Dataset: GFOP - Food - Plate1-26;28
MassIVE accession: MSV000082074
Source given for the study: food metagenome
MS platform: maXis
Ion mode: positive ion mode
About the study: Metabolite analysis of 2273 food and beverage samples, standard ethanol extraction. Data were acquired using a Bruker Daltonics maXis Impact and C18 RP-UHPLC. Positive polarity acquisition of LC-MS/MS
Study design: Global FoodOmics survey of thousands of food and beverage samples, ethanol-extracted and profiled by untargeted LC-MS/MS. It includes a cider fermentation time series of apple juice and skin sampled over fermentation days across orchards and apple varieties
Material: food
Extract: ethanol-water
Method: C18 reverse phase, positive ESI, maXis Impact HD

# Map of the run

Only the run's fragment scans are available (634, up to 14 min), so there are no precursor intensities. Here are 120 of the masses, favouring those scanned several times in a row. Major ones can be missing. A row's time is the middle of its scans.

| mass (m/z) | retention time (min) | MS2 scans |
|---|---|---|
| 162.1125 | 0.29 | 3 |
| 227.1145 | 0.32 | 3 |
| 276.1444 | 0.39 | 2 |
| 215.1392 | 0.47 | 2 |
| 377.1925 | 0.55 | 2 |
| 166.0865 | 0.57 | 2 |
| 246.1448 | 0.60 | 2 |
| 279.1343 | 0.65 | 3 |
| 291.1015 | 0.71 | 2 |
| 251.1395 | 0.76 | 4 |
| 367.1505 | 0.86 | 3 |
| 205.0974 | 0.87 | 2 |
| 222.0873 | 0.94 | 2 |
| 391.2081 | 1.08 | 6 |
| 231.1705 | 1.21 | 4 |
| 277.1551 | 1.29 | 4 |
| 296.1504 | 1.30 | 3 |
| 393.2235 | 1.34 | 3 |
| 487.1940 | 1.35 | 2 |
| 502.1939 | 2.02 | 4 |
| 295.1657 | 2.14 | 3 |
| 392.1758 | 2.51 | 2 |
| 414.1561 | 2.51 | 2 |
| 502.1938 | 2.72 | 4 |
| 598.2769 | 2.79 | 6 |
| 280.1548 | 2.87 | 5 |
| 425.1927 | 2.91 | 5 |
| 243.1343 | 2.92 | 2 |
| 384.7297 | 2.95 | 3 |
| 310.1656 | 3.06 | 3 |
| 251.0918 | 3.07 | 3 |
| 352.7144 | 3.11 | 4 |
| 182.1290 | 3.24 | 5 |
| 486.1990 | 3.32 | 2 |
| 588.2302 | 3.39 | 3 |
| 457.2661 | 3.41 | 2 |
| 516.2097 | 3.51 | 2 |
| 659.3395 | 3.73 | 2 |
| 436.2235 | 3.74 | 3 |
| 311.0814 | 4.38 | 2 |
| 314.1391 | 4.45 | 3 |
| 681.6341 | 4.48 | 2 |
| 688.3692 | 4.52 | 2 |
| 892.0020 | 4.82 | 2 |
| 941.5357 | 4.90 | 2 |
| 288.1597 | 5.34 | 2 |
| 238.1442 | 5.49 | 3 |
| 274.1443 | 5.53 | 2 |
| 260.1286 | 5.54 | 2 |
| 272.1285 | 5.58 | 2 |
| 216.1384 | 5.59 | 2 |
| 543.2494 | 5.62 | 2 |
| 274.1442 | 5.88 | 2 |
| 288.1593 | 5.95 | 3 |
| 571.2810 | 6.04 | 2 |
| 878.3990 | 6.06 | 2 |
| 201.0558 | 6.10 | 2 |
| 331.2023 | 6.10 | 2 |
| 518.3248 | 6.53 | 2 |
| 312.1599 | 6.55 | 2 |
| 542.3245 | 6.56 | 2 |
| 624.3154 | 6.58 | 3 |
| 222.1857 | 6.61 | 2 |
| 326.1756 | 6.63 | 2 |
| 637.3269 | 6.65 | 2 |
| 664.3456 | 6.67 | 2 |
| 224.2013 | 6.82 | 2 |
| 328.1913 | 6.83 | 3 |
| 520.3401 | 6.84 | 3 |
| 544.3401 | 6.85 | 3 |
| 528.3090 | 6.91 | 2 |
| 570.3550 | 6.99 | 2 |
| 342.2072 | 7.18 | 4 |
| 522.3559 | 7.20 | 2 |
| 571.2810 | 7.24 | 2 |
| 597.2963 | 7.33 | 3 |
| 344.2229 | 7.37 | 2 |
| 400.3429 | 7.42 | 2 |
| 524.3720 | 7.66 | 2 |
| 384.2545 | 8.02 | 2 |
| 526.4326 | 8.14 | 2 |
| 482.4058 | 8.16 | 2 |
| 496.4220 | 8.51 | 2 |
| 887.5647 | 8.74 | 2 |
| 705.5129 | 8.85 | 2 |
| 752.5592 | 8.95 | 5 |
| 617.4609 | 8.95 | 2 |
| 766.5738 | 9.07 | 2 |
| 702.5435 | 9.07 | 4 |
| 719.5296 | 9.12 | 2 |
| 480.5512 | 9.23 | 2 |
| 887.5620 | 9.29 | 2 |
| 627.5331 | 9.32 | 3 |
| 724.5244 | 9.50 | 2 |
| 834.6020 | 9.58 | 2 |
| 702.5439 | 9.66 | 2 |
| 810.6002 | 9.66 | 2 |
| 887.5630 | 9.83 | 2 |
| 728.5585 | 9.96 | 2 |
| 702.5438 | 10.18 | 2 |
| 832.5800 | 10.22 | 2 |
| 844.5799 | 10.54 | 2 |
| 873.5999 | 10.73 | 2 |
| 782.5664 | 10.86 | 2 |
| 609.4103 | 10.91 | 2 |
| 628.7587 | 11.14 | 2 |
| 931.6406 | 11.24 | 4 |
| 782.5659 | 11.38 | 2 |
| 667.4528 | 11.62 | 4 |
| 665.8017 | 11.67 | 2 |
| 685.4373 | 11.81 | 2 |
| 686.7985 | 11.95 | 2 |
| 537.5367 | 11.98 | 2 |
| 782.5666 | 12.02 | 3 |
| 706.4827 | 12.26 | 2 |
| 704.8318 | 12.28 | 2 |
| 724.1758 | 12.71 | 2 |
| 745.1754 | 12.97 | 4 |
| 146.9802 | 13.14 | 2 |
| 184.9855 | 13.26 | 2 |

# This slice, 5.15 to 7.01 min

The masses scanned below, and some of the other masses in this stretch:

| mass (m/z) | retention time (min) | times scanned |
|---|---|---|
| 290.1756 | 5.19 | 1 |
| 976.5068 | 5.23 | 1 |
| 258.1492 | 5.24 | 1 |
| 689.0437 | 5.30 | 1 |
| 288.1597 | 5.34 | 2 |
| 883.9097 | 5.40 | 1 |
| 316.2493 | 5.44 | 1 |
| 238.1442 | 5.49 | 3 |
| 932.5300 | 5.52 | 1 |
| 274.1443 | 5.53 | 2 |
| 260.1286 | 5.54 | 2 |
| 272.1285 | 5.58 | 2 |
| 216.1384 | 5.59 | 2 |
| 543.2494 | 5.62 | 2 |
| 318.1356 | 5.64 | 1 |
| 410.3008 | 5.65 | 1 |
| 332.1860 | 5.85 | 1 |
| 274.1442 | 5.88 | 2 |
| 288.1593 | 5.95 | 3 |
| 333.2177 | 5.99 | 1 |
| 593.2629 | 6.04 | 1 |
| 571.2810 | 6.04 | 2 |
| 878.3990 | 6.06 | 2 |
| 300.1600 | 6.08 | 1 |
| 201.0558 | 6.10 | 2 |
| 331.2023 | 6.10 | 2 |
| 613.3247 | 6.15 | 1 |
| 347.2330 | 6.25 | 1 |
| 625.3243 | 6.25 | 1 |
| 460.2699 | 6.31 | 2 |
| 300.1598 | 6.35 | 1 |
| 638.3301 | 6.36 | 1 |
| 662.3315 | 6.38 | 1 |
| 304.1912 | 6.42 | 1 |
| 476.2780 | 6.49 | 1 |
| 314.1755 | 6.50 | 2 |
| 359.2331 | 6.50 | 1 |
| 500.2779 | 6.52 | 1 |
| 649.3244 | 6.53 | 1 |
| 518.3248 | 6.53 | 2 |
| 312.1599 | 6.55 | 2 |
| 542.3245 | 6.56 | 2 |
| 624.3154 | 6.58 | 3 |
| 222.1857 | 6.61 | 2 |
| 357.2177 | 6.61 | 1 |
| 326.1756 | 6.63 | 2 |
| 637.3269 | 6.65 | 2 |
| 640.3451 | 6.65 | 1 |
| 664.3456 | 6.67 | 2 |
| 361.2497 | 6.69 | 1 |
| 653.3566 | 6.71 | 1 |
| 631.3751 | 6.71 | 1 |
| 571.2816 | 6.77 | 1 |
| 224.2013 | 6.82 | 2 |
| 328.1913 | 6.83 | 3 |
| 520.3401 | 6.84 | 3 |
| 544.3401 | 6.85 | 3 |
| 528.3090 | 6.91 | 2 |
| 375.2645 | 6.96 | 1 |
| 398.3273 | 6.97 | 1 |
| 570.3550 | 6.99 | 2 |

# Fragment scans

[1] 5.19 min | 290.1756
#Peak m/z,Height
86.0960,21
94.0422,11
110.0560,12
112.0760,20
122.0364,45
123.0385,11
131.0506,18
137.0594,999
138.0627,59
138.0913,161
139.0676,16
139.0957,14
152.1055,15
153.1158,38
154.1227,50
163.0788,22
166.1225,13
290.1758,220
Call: The ion is C17H24NO3+.
Annotated peaks: 137.0594 C8H9O2+ | 138.0913 C8H12NO+ | 154.1227 C9H16NO+ | 290.1758 precursor

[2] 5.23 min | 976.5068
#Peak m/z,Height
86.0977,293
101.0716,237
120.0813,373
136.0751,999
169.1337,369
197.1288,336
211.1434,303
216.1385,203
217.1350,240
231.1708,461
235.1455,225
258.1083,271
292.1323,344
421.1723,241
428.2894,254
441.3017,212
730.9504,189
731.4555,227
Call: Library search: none. No confident formula. Small ions: 169.1337 C9H17N2O+, 120.0813 C8H10N+, 101.0716 C4H9N2O+. Possible markers: 120.0813 (phenylalanine immonium).

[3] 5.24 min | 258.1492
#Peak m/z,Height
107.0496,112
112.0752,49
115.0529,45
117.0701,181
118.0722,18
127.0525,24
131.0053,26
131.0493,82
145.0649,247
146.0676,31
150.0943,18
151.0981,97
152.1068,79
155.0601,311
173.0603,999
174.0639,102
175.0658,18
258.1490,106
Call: The ion is C16H20NO2+.
Annotated peaks: 107.0496 C7H7O+ | 112.0752 C6H10NO+ | 117.0701 C9H9+ | 131.0493 C9H7O+ | 145.0649 C10H9O+ | 152.1068 C9H14NO+ | 173.0603 C11H9O2+ | 258.1490 precursor

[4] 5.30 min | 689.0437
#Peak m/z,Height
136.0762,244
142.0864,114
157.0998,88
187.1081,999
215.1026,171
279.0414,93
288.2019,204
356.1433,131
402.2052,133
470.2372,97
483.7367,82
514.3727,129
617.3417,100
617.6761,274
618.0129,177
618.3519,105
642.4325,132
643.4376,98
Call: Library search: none. No confident formula. Small ions: 142.0864 C7H12NO2+, 136.0762 C8H10NO+. Possible markers: 136.0762 (tyrosine immonium).

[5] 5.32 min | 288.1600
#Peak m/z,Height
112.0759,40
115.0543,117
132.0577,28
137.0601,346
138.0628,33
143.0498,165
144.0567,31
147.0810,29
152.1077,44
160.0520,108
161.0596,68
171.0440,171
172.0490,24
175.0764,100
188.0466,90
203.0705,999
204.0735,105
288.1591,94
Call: The ion is C17H22NO3+.
Annotated peaks: 112.0759 C6H10NO+ | 115.0543 C9H7+ | 137.0601 C8H9O2+ | 143.0498 C10H7O+ | 152.1077 C9H14NO+ | 160.0520 C10H8O2+• | 161.0596 C10H9O2+ | 171.0440 C11H7O2+ | 175.0764 C11H11O2+ | 203.0705 C12H11O3+ | 288.1591 precursor

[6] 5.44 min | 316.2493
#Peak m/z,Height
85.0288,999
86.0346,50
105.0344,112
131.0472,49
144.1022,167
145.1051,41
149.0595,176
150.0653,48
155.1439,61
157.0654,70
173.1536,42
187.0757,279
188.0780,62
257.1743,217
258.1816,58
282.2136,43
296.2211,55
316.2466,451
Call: acylcarnitine; CAR 10:0; C17H33NO4; [M+H]+.
Annotated peaks: 85.0288 C4H5O2+ | 105.0344 C7H5O+ | 144.1022 C7H14NO2+ | 149.0595 C9H9O2+ | 155.1439 C10H19O+ | 173.1536 C10H21O2+ | 257.1743 C14H25O4+ | 316.2466 precursor

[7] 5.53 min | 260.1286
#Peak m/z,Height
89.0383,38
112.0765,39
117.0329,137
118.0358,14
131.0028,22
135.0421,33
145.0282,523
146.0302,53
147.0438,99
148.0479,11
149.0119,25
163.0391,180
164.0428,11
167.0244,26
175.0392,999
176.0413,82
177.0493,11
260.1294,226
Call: C15H17NO3, seen as [M+H]+. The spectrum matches Ilepcimide, C(=Cc1ccc2c(c1)OCO2)C(=O)N1CCCCC1 (MSI level 2).
Annotated peaks: 89.0383 C7H5+ | 112.0765 C6H10NO+ from *C(=O)N1CCCCC1 | 117.0329 C8H5O+ | 145.0282 C9H5O2+ | 147.0438 C9H7O2+ coumaroyl acylium | 163.0391 C9H7O3+ caffeoyl acylium | 175.0392 C10H7O3+ from *C(=O)C=Cc1ccc2c(c1)OCO2 | 260.1294 precursor

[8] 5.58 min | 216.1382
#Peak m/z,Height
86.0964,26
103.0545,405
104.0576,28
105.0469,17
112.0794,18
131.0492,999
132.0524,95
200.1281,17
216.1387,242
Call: The ion is C14H18NO+.
Annotated peaks: 103.0545 C8H7+ | 131.0492 C9H7O+ | 216.1387 precursor

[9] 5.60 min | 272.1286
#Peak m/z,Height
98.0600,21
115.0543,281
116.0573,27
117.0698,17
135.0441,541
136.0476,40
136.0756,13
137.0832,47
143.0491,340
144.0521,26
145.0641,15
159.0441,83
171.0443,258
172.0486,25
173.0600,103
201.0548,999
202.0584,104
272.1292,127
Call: C16H17NO3, seen as [M+H]+. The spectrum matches Piperyline, O=C(C=CC=Cc1ccc2c(c1)OCO2)N1CCCC1 (MSI level 2).
Annotated peaks: 98.0600 C5H8NO+ from *C(=O)N1CCCC1 | 115.0543 C9H7+ | 117.0698 C9H9+ | 135.0441 C8H7O2+ | 136.0756 C8H10NO+ | 143.0491 C10H7O+ | 145.0641 C10H9O+ | 159.0441 C10H7O2+ | 171.0443 C11H7O2+ | 173.0600 C11H9O2+ from *C=CC=Cc1ccc2c(c1)OCO2 | 201.0548 C12H9O3+ from *C(=O)C=CC=Cc1ccc2c(c1)OCO2 | 272.1292 precursor

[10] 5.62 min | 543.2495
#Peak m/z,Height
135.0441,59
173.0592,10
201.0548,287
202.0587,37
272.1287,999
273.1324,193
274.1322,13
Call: Comes out with scan 9, and together they fit one molecule, C16H17NO3, as [M+H]+ there and [2M+H]+ here. The ion is then C32H35N2O6+.
Annotated peaks: 135.0441 C8H7O2+ | 201.0548 C12H9O3+ | 272.1287 C16H18NO3+

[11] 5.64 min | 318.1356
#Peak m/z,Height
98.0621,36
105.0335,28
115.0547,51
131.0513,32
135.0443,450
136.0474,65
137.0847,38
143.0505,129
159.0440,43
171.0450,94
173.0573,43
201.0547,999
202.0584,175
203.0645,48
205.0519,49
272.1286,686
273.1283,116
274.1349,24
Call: [M+H]+ of C17H19NO5, probably CC(C)C(NC(=O)C=CC=Cc1ccc2c(c1)OCO2)C(=O)O.
Ranked candidates for C17H19NO5 [M+H]+: 73% CC(C)C(NC(=O)C=CC=Cc1ccc2c(c1)OCO2)C(=O)O | 27% something else
Annotated peaks: 115.0547 C9H7+ | 135.0443 C8H7O2+ | 159.0440 C10H7O2+ | 171.0450 C11H7O2+ | 201.0547 C12H9O3+ from *C(=O)C=CC=Cc1ccc2c(c1)OCO2 | 272.1286 C16H18NO3+

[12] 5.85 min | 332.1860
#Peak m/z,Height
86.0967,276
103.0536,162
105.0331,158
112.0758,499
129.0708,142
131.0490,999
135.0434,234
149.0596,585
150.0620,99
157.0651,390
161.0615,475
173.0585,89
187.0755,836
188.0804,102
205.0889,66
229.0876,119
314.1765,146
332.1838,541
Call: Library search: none. Formula candidates: C19H26NO4+, score 0.93. Under C19H26NO4+: assigned ions: 314.1765 C19H24NO3+, 187.0755 C12H11O2+, 157.0651 C11H9O+, 149.0596 C9H9O2+, 135.0434 C8H7O2+, 131.0490 C9H7O+, 129.0708 C10H9+, 112.0758 C6H10NO+, 105.0331 C7H5O+, 103.0536 C8H7+, 86.0967 C5H12N+.

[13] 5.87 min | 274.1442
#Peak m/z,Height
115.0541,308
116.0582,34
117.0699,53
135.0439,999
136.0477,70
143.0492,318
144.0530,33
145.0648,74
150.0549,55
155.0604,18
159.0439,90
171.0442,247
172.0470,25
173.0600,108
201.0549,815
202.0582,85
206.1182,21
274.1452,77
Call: C16H19NO3, seen as [M+H]+. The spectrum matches Piperlonguminine, CC(C)CNC(=O)C=CC=Cc1ccc2c(c1)OCO2 (MSI level 2).
Annotated peaks: 115.0541 C9H7+ | 117.0699 C9H9+ | 135.0439 C8H7O2+ | 143.0492 C10H7O+ | 145.0648 C10H9O+ | 150.0549 C8H8NO2+ | 159.0439 C10H7O2+ | 171.0442 C11H7O2+ | 173.0600 C11H9O2+ from *C=CC=Cc1ccc2c(c1)OCO2 | 201.0549 C12H9O3+ from *C(=O)C=CC=Cc1ccc2c(c1)OCO2 | 206.1182 C12H16NO2+ | 274.1452 precursor

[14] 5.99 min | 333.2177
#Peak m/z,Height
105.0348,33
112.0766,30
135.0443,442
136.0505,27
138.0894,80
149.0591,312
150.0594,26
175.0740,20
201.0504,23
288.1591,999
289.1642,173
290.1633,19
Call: Best ion formula, uncertain: C19H29N2O3+.
Annotated peaks: 135.0443 C8H7O2+ | 149.0591 C9H9O2+ | 288.1591 C17H22NO3+

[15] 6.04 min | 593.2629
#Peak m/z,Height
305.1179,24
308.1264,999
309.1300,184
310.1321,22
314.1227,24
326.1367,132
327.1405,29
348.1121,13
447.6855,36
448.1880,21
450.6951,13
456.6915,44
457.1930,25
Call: The ion is C34H38N2NaO6+.
Annotated peaks: 308.1264 C17H19NNaO3+ | 326.1367 C17H21NNaO4+

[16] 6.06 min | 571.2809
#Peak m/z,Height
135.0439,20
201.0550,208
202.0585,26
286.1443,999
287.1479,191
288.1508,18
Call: The ion is C34H39N2O6+.
Annotated peaks: 201.0550 C12H9O3+ | 286.1443 C17H20NO3+

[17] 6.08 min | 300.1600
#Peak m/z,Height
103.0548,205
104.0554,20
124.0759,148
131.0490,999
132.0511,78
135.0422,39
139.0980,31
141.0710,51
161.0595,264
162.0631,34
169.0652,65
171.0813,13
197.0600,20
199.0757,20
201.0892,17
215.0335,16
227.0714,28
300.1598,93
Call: Ion C18H22NO3+, likely [M+H]+ of C18H21NO3; structure open.
Annotated peaks: 103.0548 C8H7+ | 124.0759 C7H10NO+ | 131.0490 C9H7O+ | 141.0710 C11H9+ | 161.0595 C10H9O2+ | 169.0652 C12H9O+ | 300.1598 precursor

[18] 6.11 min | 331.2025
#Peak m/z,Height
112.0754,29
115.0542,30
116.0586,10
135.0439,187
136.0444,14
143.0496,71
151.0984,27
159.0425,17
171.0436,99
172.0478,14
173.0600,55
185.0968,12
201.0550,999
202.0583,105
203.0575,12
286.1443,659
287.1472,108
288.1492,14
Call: Ion C19H27N2O3+, likely [M+H]+ of C19H26N2O3; structure open. Class: Benzodioxoles.
Annotated peaks: 135.0439 C8H7O2+ | 143.0496 C10H7O+ | 171.0436 C11H7O2+ | 173.0600 C11H9O2+ | 201.0550 C12H9O3+ | 286.1443 C17H20NO3+

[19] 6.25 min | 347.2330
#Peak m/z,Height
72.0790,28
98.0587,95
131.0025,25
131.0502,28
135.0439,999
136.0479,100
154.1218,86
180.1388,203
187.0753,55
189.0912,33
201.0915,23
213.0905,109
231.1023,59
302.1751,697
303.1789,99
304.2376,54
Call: Ion C20H31N2O3+, likely [M+H]+ of C20H30N2O3; structure open. Class: Benzodioxoles.
Annotated peaks: 135.0439 C8H7O2+ | 180.1388 C11H18NO+ | 187.0753 C12H11O2+ | 231.1023 C14H15O3+ | 302.1751 C18H24NO3+

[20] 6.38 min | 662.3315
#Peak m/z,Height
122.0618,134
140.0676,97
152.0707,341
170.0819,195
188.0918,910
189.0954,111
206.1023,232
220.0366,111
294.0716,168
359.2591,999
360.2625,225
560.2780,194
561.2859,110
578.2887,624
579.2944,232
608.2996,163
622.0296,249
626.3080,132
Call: Best ion formula, uncertain: C31H53NO12P+.
Ranked candidates for C31H52NO12P [M+H]+: 11% CCC=CCC=CCC=CCC=CCC=CCCCC(=O)OCC(O)COP(=O)(O)OCCNCC1(O)OCC(O)C(O)C1O (in silico) | 5% CCC=CCC=CCC=CCC=CCC=CCCCC(=O)OC(CO)COP(=O)(O)OCCNCC1(O)OCC(O)C(O)C1O (in silico) | 84% something else
Annotated peaks: 152.0707 C8H10NO2+ | 170.0819 C8H12NO3+ | 188.0918 C8H14NO4+ | 206.1023 C8H16NO5+ | 220.0366 C7H11NO5P+ | 359.2591 C23H35O3+ | 560.2780 C30H43NO7P+ | 561.2859 C30H44NO7P+• | 578.2887 C30H45NO8P+ | 608.2996 C31H47NO9P+ | 626.3080 C31H49NO10P+

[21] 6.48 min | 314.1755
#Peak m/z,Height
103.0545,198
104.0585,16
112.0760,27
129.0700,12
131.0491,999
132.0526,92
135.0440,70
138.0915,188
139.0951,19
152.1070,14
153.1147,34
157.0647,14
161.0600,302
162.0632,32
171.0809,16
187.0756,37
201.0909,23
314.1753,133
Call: The ion is C19H24NO3+. Class: Benzodioxoles.
Annotated peaks: 103.0545 C8H7+ | 131.0491 C9H7O+ | 135.0440 C8H7O2+ | 138.0915 C8H12NO+ | 161.0600 C10H9O2+ | 314.1753 precursor

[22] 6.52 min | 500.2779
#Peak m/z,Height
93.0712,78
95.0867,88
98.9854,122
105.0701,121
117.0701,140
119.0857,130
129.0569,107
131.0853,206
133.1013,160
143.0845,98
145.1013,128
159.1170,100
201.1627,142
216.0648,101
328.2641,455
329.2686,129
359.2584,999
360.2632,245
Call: lysophosphatidylethanolamine; LPE 20:5; C25H42NO7P; [M+H]+.
Annotated peaks: 105.0701 C8H9+ | 117.0701 C9H9+ | 119.0857 C9H11+ | 129.0569 C9H7N+• | 131.0853 C10H11+ | 133.1013 C10H13+ | 145.1013 C11H13+ | 159.1170 C12H15+ | 216.0648 C12H10NO3+ | 328.2641 C22H34NO+ | 359.2584 C23H35O3+

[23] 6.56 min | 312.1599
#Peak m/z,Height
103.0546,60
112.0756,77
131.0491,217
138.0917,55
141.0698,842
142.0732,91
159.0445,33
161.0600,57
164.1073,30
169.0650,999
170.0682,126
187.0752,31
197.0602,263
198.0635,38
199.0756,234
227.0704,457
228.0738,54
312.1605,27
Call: The ion is C19H22NO3+.
Annotated peaks: 103.0546 C8H7+ | 112.0756 C6H10NO+ | 131.0491 C9H7O+ | 138.0917 C8H12NO+ | 141.0698 C11H9+ | 161.0600 C10H9O2+ | 169.0650 C12H9O+ | 197.0602 C13H9O2+ | 199.0756 C13H11O2+ | 227.0704 C14H11O3+ | 312.1605 precursor

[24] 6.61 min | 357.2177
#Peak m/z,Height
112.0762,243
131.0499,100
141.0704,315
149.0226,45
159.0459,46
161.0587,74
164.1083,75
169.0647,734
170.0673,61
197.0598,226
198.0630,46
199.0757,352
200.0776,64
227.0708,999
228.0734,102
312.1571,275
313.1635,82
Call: Ion C21H29N2O3+, likely [M+H]+ of C21H28N2O3; structure open. Class: Benzodioxoles.
Annotated peaks: 112.0762 C6H10NO+ | 131.0499 C9H7O+ | 141.0704 C11H9+ | 149.0226 C8H5O3+ | 169.0647 C12H9O+ | 197.0598 C13H9O2+ | 199.0757 C13H11O2+ | 227.0708 C14H11O3+

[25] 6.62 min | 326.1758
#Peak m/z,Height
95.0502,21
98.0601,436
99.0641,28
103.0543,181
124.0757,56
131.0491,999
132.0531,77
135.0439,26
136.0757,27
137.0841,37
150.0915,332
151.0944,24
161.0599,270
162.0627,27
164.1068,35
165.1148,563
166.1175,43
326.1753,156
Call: The ion is C20H24NO3+.
Annotated peaks: 98.0601 C5H8NO+ | 103.0543 C8H7+ | 124.0757 C7H10NO+ | 131.0491 C9H7O+ | 150.0915 C9H12NO+ | 161.0599 C10H9O2+ | 165.1148 C10H15NO+• | 326.1753 precursor

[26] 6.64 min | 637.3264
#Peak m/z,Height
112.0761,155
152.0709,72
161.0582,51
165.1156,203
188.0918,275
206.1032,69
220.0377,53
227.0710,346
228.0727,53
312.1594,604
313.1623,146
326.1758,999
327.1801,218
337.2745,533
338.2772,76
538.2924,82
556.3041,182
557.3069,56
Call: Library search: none. No confident formula. Small ions: 152.0709 C8H10NO2+, 112.0761 C6H10NO+.

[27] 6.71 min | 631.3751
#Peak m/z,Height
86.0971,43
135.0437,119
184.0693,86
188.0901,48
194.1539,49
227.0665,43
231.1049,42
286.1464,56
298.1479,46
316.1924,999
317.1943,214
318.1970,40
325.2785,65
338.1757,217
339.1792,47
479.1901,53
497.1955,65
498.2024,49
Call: The ion is C38H51N2O6+.

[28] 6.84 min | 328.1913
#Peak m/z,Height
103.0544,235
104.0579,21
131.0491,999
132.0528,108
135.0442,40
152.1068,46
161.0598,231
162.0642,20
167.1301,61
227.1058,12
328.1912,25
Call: The ion is C20H26NO3+.
Annotated peaks: 103.0544 C8H7+ | 131.0491 C9H7O+ | 152.1068 C9H14NO+ | 161.0598 C10H9O2+ | 328.1912 precursor

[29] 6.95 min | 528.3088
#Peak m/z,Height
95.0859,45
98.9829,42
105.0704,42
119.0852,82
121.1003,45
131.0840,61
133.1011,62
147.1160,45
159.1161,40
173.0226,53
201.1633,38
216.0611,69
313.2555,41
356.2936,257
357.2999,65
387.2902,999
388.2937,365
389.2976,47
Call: Lipid: LPE 22:5 (C27H46NO7P, [M+H]+).
Annotated peaks: 95.0859 C7H11+ | 105.0704 C8H9+ | 119.0852 C9H11+ | 133.1011 C10H13+ | 147.1160 C11H15+ | 387.2902 C25H39O3+

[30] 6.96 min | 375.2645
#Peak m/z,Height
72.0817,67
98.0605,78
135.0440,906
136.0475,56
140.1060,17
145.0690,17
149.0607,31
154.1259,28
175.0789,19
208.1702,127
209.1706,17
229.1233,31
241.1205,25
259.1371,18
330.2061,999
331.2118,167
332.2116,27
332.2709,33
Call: Ion C22H35N2O3+, likely [M+H]+ of C22H34N2O3; structure open.
Annotated peaks: 72.0817 C4H10N+ | 98.0605 C5H8NO+ | 135.0440 C8H7O2+ | 208.1702 C13H22NO+ | 330.2061 C20H28NO3+

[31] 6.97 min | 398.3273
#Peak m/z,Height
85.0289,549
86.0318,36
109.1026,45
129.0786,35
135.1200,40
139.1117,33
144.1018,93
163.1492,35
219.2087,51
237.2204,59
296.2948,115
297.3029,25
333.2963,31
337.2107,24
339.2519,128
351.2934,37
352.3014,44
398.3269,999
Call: Lipid: CAR 16:1 (C23H43NO4, [M+H]+).
Annotated peaks: 85.0289 C4H5O2+ | 139.1117 C9H15O+ | 144.1018 C7H14NO2+ | 163.1492 C12H19+ | 296.2948 C19H38NO+ | 398.3269 precursor

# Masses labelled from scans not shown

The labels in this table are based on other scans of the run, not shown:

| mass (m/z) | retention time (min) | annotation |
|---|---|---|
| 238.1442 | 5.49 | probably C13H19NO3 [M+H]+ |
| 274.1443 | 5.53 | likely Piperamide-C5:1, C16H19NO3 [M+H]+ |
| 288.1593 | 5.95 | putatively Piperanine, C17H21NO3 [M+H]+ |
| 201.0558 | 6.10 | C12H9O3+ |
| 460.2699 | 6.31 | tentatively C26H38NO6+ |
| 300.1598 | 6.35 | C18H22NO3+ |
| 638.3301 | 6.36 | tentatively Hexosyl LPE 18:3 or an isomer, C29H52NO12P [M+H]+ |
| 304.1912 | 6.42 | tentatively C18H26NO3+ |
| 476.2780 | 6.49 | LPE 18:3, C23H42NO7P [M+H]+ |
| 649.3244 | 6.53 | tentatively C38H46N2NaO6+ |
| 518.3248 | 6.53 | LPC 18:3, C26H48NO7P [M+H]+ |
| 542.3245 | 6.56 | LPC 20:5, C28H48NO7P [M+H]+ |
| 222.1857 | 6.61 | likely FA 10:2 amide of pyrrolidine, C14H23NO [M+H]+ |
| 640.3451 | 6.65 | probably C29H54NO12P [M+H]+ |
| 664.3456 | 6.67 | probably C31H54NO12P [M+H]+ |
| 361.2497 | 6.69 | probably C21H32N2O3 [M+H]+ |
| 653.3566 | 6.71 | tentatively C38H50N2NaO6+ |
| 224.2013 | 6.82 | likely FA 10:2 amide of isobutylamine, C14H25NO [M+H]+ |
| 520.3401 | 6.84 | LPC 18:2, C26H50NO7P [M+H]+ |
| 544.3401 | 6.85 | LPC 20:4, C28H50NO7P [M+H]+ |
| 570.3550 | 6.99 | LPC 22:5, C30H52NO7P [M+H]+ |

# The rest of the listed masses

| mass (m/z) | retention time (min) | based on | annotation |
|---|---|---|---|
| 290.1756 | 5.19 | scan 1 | C17H24NO3+ |
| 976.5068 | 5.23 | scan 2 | unassigned |
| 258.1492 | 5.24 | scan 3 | C16H20NO2+ |
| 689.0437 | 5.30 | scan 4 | unassigned |
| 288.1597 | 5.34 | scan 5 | C17H22NO3+ |
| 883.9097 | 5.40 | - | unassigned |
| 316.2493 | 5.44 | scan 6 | CAR 10:0, C17H33NO4 [M+H]+ |
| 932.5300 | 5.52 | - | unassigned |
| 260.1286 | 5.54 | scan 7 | putatively Ilepcimide, C15H17NO3 [M+H]+ |
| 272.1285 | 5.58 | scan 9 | putatively Piperyline, C16H17NO3 [M+H]+ |
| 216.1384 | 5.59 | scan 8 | C14H18NO+ |
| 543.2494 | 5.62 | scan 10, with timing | probably [2M+H]+ of the molecule that gives 272.1285 (putatively Piperyline) |
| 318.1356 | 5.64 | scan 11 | likely CC(C)C(NC(=O)C=CC=Cc1ccc2c(c1)OCO2)C(=O)O, C17H19NO5 [M+H]+ |
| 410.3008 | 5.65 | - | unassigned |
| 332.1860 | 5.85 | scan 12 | unassigned |
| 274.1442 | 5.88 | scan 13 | putatively Piperlonguminine, C16H19NO3 [M+H]+ |
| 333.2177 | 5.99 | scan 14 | tentatively C19H29N2O3+ |
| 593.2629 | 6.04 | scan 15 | C34H38N2NaO6+ |
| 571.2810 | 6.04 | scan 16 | C34H39N2O6+ |
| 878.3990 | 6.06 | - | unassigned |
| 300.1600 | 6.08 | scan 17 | probably C18H21NO3 [M+H]+ |
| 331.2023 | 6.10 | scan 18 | probably C19H26N2O3 [M+H]+ |
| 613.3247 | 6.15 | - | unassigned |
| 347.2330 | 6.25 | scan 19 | probably C20H30N2O3 [M+H]+ |
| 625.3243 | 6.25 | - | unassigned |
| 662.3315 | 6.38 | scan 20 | tentatively C31H53NO12P+ |
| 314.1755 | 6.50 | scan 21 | C19H24NO3+ |
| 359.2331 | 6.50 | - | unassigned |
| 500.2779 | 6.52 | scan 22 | LPE 20:5, C25H42NO7P [M+H]+ |
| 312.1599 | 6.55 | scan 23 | C19H22NO3+ |
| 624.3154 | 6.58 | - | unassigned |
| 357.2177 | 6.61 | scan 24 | probably C21H28N2O3 [M+H]+ |
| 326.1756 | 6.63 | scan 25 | C20H24NO3+ |
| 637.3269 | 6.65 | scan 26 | unassigned |
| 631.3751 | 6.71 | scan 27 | probably C38H51N2O6+ |
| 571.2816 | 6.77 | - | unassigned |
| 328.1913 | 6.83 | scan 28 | C20H26NO3+ |
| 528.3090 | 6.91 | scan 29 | LPE 22:5, C27H46NO7P [M+H]+ |
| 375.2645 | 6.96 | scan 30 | probably C22H34N2O3 [M+H]+ |
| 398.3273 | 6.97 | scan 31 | CAR 16:1, C23H43NO4 [M+H]+ |

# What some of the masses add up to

- At 5.58 min, 2 masses probably come from one molecule, putatively Piperyline (C16H17NO3): 272.1285 [M+H]+ and 543.2494 [2M+H]+.